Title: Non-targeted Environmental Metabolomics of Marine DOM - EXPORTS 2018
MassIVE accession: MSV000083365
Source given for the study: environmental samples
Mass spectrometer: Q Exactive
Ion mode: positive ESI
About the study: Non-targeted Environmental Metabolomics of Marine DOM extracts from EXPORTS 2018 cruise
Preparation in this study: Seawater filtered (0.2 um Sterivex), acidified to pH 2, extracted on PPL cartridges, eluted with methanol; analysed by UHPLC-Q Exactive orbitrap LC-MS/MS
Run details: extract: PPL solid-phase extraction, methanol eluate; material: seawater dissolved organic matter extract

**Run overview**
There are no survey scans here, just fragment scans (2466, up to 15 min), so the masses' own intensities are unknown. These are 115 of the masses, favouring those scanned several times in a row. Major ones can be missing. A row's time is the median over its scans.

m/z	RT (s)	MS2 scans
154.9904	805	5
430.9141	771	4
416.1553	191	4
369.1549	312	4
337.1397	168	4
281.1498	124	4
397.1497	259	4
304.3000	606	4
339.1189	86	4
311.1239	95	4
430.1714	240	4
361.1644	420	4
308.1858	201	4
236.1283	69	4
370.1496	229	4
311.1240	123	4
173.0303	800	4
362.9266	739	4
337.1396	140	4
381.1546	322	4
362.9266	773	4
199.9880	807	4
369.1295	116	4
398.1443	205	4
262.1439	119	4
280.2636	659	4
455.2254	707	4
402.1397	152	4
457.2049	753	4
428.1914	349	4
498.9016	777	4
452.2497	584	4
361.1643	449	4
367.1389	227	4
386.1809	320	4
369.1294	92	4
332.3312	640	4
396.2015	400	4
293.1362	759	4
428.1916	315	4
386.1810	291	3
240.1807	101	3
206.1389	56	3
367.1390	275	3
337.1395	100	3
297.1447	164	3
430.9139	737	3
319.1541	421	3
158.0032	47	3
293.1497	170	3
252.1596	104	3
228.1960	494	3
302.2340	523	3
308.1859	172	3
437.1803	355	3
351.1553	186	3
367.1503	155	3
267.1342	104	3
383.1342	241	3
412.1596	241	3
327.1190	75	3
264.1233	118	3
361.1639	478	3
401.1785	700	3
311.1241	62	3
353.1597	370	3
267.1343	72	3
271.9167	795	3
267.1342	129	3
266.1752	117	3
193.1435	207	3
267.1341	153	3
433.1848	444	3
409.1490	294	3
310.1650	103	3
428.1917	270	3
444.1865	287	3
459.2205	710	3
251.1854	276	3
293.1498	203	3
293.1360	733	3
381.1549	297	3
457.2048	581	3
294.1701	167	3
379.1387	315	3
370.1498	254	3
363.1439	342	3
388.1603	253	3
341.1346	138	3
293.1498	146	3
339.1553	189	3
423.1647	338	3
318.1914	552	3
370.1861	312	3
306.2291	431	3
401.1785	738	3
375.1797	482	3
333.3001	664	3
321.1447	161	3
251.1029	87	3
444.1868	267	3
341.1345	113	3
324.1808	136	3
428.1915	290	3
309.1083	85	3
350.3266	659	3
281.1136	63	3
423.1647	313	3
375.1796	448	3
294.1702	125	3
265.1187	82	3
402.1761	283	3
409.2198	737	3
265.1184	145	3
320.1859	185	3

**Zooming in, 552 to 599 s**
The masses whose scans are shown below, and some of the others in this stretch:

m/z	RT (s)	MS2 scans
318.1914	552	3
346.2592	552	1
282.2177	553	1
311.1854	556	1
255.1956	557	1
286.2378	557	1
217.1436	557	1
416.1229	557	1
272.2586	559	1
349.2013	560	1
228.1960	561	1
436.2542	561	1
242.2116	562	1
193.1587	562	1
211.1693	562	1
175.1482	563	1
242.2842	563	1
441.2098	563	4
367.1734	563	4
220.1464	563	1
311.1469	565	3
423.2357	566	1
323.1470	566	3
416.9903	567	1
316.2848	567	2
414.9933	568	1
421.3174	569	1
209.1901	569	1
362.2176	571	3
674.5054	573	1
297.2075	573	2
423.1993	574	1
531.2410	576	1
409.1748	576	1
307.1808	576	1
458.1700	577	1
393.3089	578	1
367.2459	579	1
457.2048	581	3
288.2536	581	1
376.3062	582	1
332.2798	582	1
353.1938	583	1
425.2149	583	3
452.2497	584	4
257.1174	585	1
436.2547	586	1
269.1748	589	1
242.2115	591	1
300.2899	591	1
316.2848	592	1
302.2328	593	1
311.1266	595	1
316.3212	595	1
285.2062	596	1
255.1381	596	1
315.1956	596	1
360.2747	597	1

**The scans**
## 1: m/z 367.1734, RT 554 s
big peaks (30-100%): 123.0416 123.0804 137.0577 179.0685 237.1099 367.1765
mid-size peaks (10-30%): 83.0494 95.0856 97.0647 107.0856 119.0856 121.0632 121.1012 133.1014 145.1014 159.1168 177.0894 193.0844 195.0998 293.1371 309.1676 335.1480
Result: Tentative formulas, best first: C17H28NaO7+ 0.08. Losses from the precursor: CH4O to 335.1480. By mass alone: 159.1168 C12H15+, 145.1014 C11H13+, 133.1014 C10H13+, 123.0804 C8H11O+, 121.1012 C9H13+, 119.0856 C9H11+, 107.0856 C8H11+, 97.0647 C6H9O+, 95.0856 C7H11+, 83.0494 C5H7O+.

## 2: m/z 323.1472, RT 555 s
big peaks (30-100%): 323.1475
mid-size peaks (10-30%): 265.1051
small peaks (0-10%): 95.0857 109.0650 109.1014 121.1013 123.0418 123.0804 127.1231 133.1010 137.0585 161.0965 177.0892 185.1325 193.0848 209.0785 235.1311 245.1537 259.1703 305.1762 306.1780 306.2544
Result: Likely formula C15H24O6 ([M+Na]+, ion C15H24NaO6+). A better scan would help confirm this. Confidence 0.86.
Assigned peaks: 95.0857 = C7H11+; 109.0650 = C7H9O+; 109.1014 = C8H13+; 121.1013 = C9H13+; 123.0418 = C5H8NaO2+; 123.0804 = C8H11O+; 133.1010 = C10H13+; 161.0965 = C11H13O+; 177.0892 = C9H14NaO2+; 185.1325 = C14H17+; 209.0785 = C9H14NaO4+; 235.1311 = C12H20NaO3+; 265.1051 = C12H18NaO5+; 323.1475 = C15H24NaO6+ precursor

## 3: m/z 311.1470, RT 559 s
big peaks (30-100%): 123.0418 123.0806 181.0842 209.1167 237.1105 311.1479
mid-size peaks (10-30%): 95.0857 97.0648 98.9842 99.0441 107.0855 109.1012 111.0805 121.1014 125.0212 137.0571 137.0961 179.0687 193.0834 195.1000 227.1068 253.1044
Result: Ion formula probably C14H24NaO6+. Confidence 0.61.
Assigned peaks: 95.0857 = C7H11+; 97.0648 = C6H9O+; 99.0441 = C5H7O2+; 107.0855 = C8H11+; 109.1012 = C8H13+; 111.0805 = C7H11O+; 121.1014 = C9H13+; 123.0418 = C5H8NaO2+; 123.0806 = C8H11O+; 125.0212 = C4H6NaO3+; 137.0571 = C6H10NaO2+; 137.0961 = C9H13O+; 179.0687 = C8H12NaO3+; 181.0842 = C8H14NaO3+; 193.0834 = C9H14NaO3+; 195.1000 = C9H16NaO3+; 209.1167 = C12H17O3+; 237.1105 = C11H18NaO4+; 253.1044 = C11H18NaO5+; 311.1479 = C14H24NaO6+ precursor

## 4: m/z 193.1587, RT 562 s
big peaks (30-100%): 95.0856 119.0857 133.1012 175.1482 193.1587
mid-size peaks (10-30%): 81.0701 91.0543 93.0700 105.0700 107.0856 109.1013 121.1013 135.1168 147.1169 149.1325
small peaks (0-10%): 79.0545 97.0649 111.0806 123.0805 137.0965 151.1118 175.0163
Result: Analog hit: FA 14:1 | [M+H-H2O]+ | delta -16.0313 | -CH4. That gives C13H21O+. The scaffold is a hypothesis.
Assigned peaks: 79.0545 = C6H7+; 81.0701 = C6H9+; 91.0543 = C7H7+; 93.0700 = C7H9+; 95.0856 = C7H11+; 97.0649 = C6H9O+; 105.0700 = C8H9+; 107.0856 = C8H11+; 109.1013 = C8H13+; 111.0806 = C7H11O+; 119.0857 = C9H11+; 121.1013 = C9H13+; 123.0805 = C8H11O+; 133.1012 = C10H13+; 135.1168 = C10H15+; 137.0965 = C9H13O+; 147.1169 = C11H15+; 149.1325 = C11H17+; 175.1482 = C13H19+; 193.1587 = C13H21O+ precursor

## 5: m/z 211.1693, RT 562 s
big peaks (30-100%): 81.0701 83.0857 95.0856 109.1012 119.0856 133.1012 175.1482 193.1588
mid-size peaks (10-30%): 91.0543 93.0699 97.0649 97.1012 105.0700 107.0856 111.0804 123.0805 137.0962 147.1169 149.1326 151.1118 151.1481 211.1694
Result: Level 3: related to the [M+H-H2O]+ ion of 3-hydroxylauric acid, CCCCCCCCCC(O)CC(=O)O, with +C (+12.0000 Da). That gives C13H23O2+. The formula is firmer than the structure.
Assigned peaks: 81.0701 = C6H9+; 83.0857 = C6H11+; 91.0543 = C7H7+; 93.0699 = C7H9+; 95.0856 = C7H11+; 97.0649 = C6H9O+; 97.1012 = C7H13+; 105.0700 = C8H9+; 107.0856 = C8H11+; 109.1012 = C8H13+; 111.0804 = C7H11O+; 123.0805 = C8H11O+; 133.1012 = C10H13+; 137.0962 = C9H13O+; 147.1169 = C11H15+; 149.1326 = C11H17+; 151.1118 = C10H15O+; 151.1481 = C11H19+; 175.1482 = C13H19+; 193.1588 = C13H21O+; 211.1694 = C13H23O2+ precursor

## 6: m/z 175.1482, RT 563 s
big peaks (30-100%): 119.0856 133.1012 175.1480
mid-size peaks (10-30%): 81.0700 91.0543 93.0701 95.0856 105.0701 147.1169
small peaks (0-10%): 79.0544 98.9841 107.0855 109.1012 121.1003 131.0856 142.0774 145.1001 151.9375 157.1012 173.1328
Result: Composition C13H19+; not identified further. Confidence 1.00.
Assigned peaks: 79.0544 = C6H7+; 81.0700 = C6H9+; 91.0543 = C7H7+; 93.0701 = C7H9+; 95.0856 = C7H11+; 105.0701 = C8H9+; 107.0855 = C8H11+; 109.1012 = C8H13+; 119.0856 = C9H11+; 121.1003 = C9H13+; 131.0856 = C10H11+; 133.1012 = C10H13+; 147.1169 = C11H15+; 175.1480 = C13H19+ precursor
Chance of each structure for C13H20O [M+H-H2O]+: 2,5,5-trimethyl-1,3,6,7-tetrahydronaphthalen-2-ol, CC1(O)CC=C2C(=CCCC2(C)C)C1, p=12%; CC1=CC2=CC(O)CC(C)(C)C2CC1 (in silico), p=3%; something else, p=85%

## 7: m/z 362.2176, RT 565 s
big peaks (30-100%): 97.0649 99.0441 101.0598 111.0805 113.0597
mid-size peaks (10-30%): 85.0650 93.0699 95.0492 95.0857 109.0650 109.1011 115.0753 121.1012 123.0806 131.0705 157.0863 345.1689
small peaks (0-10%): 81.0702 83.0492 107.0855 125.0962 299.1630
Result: Likely formula C17H28O7 ([M+NH4]+, ion C17H32NO7+). Confidence 0.76.
Assigned peaks: 81.0702 = C6H9+; 83.0492 = C5H7O+; 85.0650 = C5H9O+; 93.0699 = C7H9+; 95.0492 = C6H7O+; 95.0857 = C7H11+; 97.0649 = C6H9O+; 99.0441 = C5H7O2+; 101.0598 = C5H9O2+; 107.0855 = C8H11+; 109.0650 = C7H9O+; 109.1011 = C8H13+; 111.0805 = C7H11O+; 113.0597 = C6H9O2+; 115.0753 = C6H11O2+; 121.1012 = C9H13+; 123.0806 = C8H11O+; 125.0962 = C8H13O+; 131.0705 = C6H11O3+; 157.0863 = C8H13O3+

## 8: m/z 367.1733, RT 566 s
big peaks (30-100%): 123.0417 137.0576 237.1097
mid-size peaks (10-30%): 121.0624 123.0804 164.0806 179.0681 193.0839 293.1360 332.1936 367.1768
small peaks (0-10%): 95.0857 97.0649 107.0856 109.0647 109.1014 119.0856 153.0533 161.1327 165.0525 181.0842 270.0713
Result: Likely formula C17H28O7 ([M+Na]+, ion C17H28NaO7+). Confidence 0.80.
Assigned peaks: 95.0857 = C7H11+; 97.0649 = C6H9O+; 107.0856 = C8H11+; 109.0647 = C7H9O+; 109.1014 = C8H13+; 119.0856 = C9H11+; 121.0624 = C6H10NaO+; 123.0417 = C5H8NaO2+; 123.0804 = C8H11O+; 137.0576 = C6H10NaO2+; 153.0533 = C6H10NaO3+; 161.1327 = C12H17+; 165.0525 = C7H10NaO3+; 179.0681 = C8H12NaO3+; 181.0842 = C8H14NaO3+; 193.0839 = C9H14NaO3+; 237.1097 = C11H18NaO4+; 293.1360 = C14H22NaO5+; 367.1768 = C17H28NaO7+ precursor

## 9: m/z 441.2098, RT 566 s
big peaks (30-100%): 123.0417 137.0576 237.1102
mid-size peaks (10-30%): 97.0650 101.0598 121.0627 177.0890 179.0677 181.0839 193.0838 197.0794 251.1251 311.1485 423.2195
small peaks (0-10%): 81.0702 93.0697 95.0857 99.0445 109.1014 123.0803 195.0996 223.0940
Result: Likely formula C20H34O9 ([M+Na]+, ion C20H34NaO9+). Confidence 0.83.
Assigned peaks: 81.0702 = C6H9+; 93.0697 = C7H9+; 95.0857 = C7H11+; 97.0650 = C6H9O+; 99.0445 = C5H7O2+; 101.0598 = C5H9O2+; 109.1014 = C8H13+; 121.0627 = C6H10NaO+; 123.0417 = C5H8NaO2+; 123.0803 = C8H11O+; 137.0576 = C6H10NaO2+; 177.0890 = C9H14NaO2+; 179.0677 = C8H12NaO3+; 181.0839 = C8H14NaO3+; 193.0838 = C9H14NaO3+; 195.0996 = C9H16NaO3+; 197.0794 = C8H14NaO4+; 223.0940 = C10H16NaO4+; 237.1102 = C11H18NaO4+; 251.1251 = C12H20NaO4+; 311.1485 = C16H23O6+

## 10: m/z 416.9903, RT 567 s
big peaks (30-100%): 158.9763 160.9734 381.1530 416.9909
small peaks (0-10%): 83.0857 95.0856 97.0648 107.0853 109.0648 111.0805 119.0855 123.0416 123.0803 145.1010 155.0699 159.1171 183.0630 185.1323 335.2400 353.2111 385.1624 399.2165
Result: Ion formula probably C18H15Cl4N2O+. What was isolated is the M+2 isotope of that ion.

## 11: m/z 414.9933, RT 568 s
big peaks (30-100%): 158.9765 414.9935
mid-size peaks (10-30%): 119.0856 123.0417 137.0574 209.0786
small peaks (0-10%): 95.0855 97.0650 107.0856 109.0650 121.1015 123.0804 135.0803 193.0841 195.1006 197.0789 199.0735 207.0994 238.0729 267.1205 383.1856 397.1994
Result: Tentatively Isoconazole, Clc1ccc(C(Cn2ccnc2)OCc2c(Cl)cccc2Cl)c(Cl)c1 (C18H14Cl4N2O, [M+H]+). Confidence 0.56.
Assigned peaks: 95.0855 = C7H11+; 97.0650 = C6H9O+; 107.0856 = C8H11+; 109.0650 = C7H9O+; 119.0856 = C9H11+; 121.1015 = C9H13+; 123.0804 = C8H11O+; 135.0803 = C9H11O+; 158.9765 = C7H5Cl2+; 414.9935 = C18H15Cl4N2O+ precursor
Chance of each structure for C18H14Cl4N2O [M+H]+: Isoconazole, Clc1ccc(C(Cn2ccnc2)OCc2c(Cl)cccc2Cl)c(Cl)c1, p=56%; Miconazole, Clc1ccc(COC(Cn2ccnc2)c2ccc(Cl)cc2Cl)c(Cl)c1, p=29%; something else, p=15%

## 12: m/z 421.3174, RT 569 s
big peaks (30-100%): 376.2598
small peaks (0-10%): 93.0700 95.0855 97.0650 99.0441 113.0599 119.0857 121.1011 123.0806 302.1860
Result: Ion formula probably C23H41N4O3+. Confidence 0.57.
Assigned peaks: 93.0700 = C7H9+; 95.0855 = C7H11+; 97.0650 = C6H9O+; 99.0441 = C5H7O2+; 113.0599 = C6H9O2+; 119.0857 = C9H11+; 121.1011 = C9H13+; 123.0806 = C8H11O+; 376.2598 = C21H34N3O3+

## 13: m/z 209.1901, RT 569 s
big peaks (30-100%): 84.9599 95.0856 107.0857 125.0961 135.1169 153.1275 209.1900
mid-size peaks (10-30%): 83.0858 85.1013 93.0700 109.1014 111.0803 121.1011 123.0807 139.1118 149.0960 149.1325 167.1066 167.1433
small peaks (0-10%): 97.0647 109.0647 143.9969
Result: Composition C14H25O+; not identified further. Confidence 1.00.
Assigned peaks: 83.0858 = C6H11+; 85.1013 = C6H13+; 93.0700 = C7H9+; 95.0856 = C7H11+; 97.0647 = C6H9O+; 107.0857 = C8H11+; 109.0647 = C7H9O+; 109.1014 = C8H13+; 111.0803 = C7H11O+; 121.1011 = C9H13+; 123.0807 = C8H11O+; 125.0961 = C8H13O+; 135.1169 = C10H15+; 139.1118 = C9H15O+; 149.1325 = C11H17+; 153.1275 = C10H17O+; 167.1433 = C11H19O+; 209.1900 = C14H25O+ precursor

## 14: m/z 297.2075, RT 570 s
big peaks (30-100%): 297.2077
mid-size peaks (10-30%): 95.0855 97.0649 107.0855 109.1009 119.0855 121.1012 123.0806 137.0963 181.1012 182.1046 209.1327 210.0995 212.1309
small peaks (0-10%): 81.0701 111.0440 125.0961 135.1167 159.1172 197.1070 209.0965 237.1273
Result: By mass alone: 137.0963 C9H13O+, 135.1167 C10H15+, 125.0961 C8H13O+, 123.0806 C8H11O+, 121.1012 C9H13+, 119.0855 C9H11+, 111.0440 C6H7O2+, 109.1009 C8H13+, 107.0855 C8H11+, 97.0649 C6H9O+, 95.0855 C7H11+, 81.0701 C6H9+.

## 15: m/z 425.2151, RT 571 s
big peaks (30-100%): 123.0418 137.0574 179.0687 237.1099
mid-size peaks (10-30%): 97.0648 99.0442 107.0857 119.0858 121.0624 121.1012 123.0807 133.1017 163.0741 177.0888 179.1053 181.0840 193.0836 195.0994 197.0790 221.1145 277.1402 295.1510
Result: Likely formula C20H34O8 ([M+Na]+, ion C20H34NaO8+). Confidence 0.85.
Assigned peaks: 97.0648 = C6H9O+; 99.0442 = C5H7O2+; 107.0857 = C8H11+; 119.0858 = C9H11+; 121.0624 = C6H10NaO+; 121.1012 = C9H13+; 123.0418 = C5H8NaO2+; 123.0807 = C8H11O+; 133.1017 = C10H13+; 137.0574 = C6H10NaO2+; 163.0741 = C8H12NaO2+; 177.0888 = C9H14NaO2+; 179.0687 = C8H12NaO3+; 179.1053 = C9H16NaO2+; 181.0840 = C8H14NaO3+; 193.0836 = C9H14NaO3+; 195.0994 = C9H16NaO3+; 197.0790 = C8H14NaO4+; 221.1145 = C11H18NaO3+; 237.1099 = C11H18NaO4+; 295.1510 = C14H24NaO5+

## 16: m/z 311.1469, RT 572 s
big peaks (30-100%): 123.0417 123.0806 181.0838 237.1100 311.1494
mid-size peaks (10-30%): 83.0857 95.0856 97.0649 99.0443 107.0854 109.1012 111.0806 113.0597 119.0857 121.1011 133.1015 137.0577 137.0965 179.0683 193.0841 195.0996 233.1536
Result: Tentative formulas, best first: C14H24NaO6+ 0.11. By mass alone: 137.0965 C9H13O+, 133.1015 C10H13+, 123.0806 C8H11O+, 121.1011 C9H13+, 119.0857 C9H11+, 113.0597 C6H9O2+, 111.0806 C7H11O+, 109.1012 C8H13+, 107.0854 C8H11+, 99.0443 C5H7O2+, 97.0649 C6H9O+, 95.0856 C7H11+, 83.0857 C6H11+.

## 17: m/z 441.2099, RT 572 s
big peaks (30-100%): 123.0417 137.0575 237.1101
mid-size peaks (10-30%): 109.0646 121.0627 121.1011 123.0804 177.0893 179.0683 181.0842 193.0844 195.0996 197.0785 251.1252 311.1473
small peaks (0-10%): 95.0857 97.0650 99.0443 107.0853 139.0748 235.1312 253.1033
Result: Likely formula C20H34O9 ([M+Na]+, ion C20H34NaO9+). Confidence 0.79.
Assigned peaks: 95.0857 = C7H11+; 97.0650 = C6H9O+; 99.0443 = C5H7O2+; 107.0853 = C8H11+; 109.0646 = C7H9O+; 121.0627 = C6H10NaO+; 121.1011 = C9H13+; 123.0417 = C5H8NaO2+; 123.0804 = C8H11O+; 137.0575 = C6H10NaO2+; 139.0748 = C8H11O2+; 177.0893 = C9H14NaO2+; 179.0683 = C8H12NaO3+; 181.0842 = C8H14NaO3+; 193.0844 = C9H14NaO3+; 195.0996 = C9H16NaO3+; 197.0785 = C8H14NaO4+; 235.1312 = C12H20NaO3+; 237.1101 = C11H18NaO4+; 251.1252 = C12H20NaO4+; 311.1473 = C14H24NaO6+

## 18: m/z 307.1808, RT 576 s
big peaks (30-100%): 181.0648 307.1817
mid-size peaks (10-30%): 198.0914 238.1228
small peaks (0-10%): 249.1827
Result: Composition C20H23N2O+; not identified further. Confidence 0.98.
Assigned peaks: 181.0648 = C13H9O+; 198.0914 = C13H12NO+; 238.1228 = C16H16NO+; 307.1817 = C20H23N2O+ precursor

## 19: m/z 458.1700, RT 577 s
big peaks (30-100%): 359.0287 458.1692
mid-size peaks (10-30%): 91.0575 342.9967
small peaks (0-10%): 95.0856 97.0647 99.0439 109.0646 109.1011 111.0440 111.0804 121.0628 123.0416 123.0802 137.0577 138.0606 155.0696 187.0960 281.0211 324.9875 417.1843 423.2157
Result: By mass alone: 123.0802 C8H11O+, 111.0804 C7H11O+, 111.0440 C6H7O2+, 109.1011 C8H13+, 109.0646 C7H9O+, 99.0439 C5H7O2+, 97.0647 C6H9O+, 95.0856 C7H11+.

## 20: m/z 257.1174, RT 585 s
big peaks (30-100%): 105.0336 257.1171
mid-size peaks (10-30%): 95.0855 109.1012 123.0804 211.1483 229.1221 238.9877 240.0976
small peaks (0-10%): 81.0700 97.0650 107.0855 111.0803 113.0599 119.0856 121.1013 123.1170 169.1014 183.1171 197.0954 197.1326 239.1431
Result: Composition C16H17O3+; not identified further. Confidence 1.00.
Assigned peaks: 81.0700 = C6H9+; 95.0855 = C7H11+; 97.0650 = C6H9O+; 105.0336 = C7H5O+; 107.0855 = C8H11+; 109.1012 = C8H13+; 111.0803 = C7H11O+; 113.0599 = C6H9O2+; 119.0856 = C9H11+; 121.1013 = C9H13+; 123.0804 = C8H11O+; 169.1014 = C13H13+; 183.1171 = C14H15+; 197.0954 = C14H13O+; 229.1221 = C15H17O2+; 257.1171 = C16H17O3+ precursor

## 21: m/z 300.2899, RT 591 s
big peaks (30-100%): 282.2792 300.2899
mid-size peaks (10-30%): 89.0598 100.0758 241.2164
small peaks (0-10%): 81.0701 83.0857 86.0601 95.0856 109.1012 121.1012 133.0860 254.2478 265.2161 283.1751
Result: Likely formula C18H37NO2 ([M+H]+, ion C18H38NO2+). Confidence 0.83.
Assigned peaks: 81.0701 = C6H9+; 83.0857 = C6H11+; 86.0601 = C4H8NO+; 95.0856 = C7H11+; 100.0758 = C5H10NO+; 109.1012 = C8H13+; 121.1012 = C9H13+; 241.2164 = C15H29O2+; 254.2478 = C16H32NO+; 282.2792 = C18H36NO+; 300.2899 = C18H38NO2+ precursor

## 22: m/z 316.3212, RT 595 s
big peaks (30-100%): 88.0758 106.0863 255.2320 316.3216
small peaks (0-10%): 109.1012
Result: Composition C19H42NO2+; not identified further. Confidence 0.99.
Assigned peaks: 109.1012 = C8H13+; 316.3216 = C19H42NO2+ precursor

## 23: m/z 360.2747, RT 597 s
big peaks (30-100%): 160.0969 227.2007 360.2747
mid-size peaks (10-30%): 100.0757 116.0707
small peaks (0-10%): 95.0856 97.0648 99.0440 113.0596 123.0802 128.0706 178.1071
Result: Composition C19H38NO5+; not identified further. Confidence 0.98.
Assigned peaks: 95.0856 = C7H11+; 97.0648 = C6H9O+; 99.0440 = C5H7O2+; 100.0757 = C5H10NO+; 113.0596 = C6H9O2+; 116.0707 = C5H10NO2+; 123.0802 = C8H11O+; 128.0706 = C6H10NO2+; 160.0969 = C7H14NO3+; 178.1071 = C7H16NO4+; 227.2007 = C14H27O2+; 360.2747 = C19H38NO5+ precursor

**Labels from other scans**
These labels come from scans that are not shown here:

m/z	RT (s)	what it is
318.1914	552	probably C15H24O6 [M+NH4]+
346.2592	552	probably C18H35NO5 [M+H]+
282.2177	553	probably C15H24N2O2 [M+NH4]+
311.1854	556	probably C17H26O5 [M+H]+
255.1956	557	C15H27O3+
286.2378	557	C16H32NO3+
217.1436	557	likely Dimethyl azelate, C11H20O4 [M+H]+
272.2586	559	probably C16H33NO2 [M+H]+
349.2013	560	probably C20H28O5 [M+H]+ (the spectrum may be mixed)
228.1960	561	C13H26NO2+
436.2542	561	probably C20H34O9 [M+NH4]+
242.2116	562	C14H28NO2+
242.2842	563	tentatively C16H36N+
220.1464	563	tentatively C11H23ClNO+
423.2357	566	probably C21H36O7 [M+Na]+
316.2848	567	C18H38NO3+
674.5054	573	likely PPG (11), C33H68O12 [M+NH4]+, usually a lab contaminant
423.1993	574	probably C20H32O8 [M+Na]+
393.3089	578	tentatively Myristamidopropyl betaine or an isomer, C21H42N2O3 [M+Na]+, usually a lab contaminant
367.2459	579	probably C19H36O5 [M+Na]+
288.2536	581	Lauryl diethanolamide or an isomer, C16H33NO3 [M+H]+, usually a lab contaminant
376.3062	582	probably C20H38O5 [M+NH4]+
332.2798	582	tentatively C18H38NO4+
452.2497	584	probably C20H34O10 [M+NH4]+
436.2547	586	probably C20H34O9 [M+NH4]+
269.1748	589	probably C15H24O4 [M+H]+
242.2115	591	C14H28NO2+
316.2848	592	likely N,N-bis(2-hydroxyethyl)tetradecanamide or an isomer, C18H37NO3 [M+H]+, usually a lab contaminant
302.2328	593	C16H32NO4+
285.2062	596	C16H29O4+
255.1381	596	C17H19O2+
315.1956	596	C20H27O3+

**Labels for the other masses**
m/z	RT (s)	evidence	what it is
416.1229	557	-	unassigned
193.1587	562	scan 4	C13H21O+
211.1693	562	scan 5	C13H23O2+
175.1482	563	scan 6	C13H19+
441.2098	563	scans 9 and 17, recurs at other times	probably C20H34O9 [M+Na]+ (perhaps background, or a peak's tail)
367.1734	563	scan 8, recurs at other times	probably C17H28O7 [M+Na]+ (perhaps background, or a peak's tail)
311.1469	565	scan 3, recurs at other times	tentatively C14H24NaO6+ (perhaps background, or a peak's tail)
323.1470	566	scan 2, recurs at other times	probably C15H24O6 [M+Na]+ (perhaps background, or a peak's tail)
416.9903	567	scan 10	perhaps an isotope peak of C18H15Cl4N2O+
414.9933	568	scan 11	tentatively Isoconazole, C18H14Cl4N2O [M+H]+
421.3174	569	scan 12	tentatively C23H41N4O3+
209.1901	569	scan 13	C14H25O+
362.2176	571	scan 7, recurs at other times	probably C17H28O7 [M+NH4]+ (perhaps background, or a peak's tail)
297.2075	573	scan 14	unassigned
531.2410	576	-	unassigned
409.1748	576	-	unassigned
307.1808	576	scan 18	C20H23N2O+
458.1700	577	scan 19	unassigned
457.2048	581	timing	probably [M+Na]+ of the molecule that gives 452.2497 (C20H34O10)
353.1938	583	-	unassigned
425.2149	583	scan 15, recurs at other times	probably C20H34O8 [M+Na]+ (perhaps background, or a peak's tail)
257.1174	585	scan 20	C16H17O3+
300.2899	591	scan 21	probably C18H37NO2 [M+H]+
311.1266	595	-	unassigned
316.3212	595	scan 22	C19H42NO2+
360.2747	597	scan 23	C19H38NO5+

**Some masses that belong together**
- At 584 s, 2 masses probably come from one molecule, C20H34O10: 452.2497 [M+NH4]+ and 457.2048 [M+Na]+.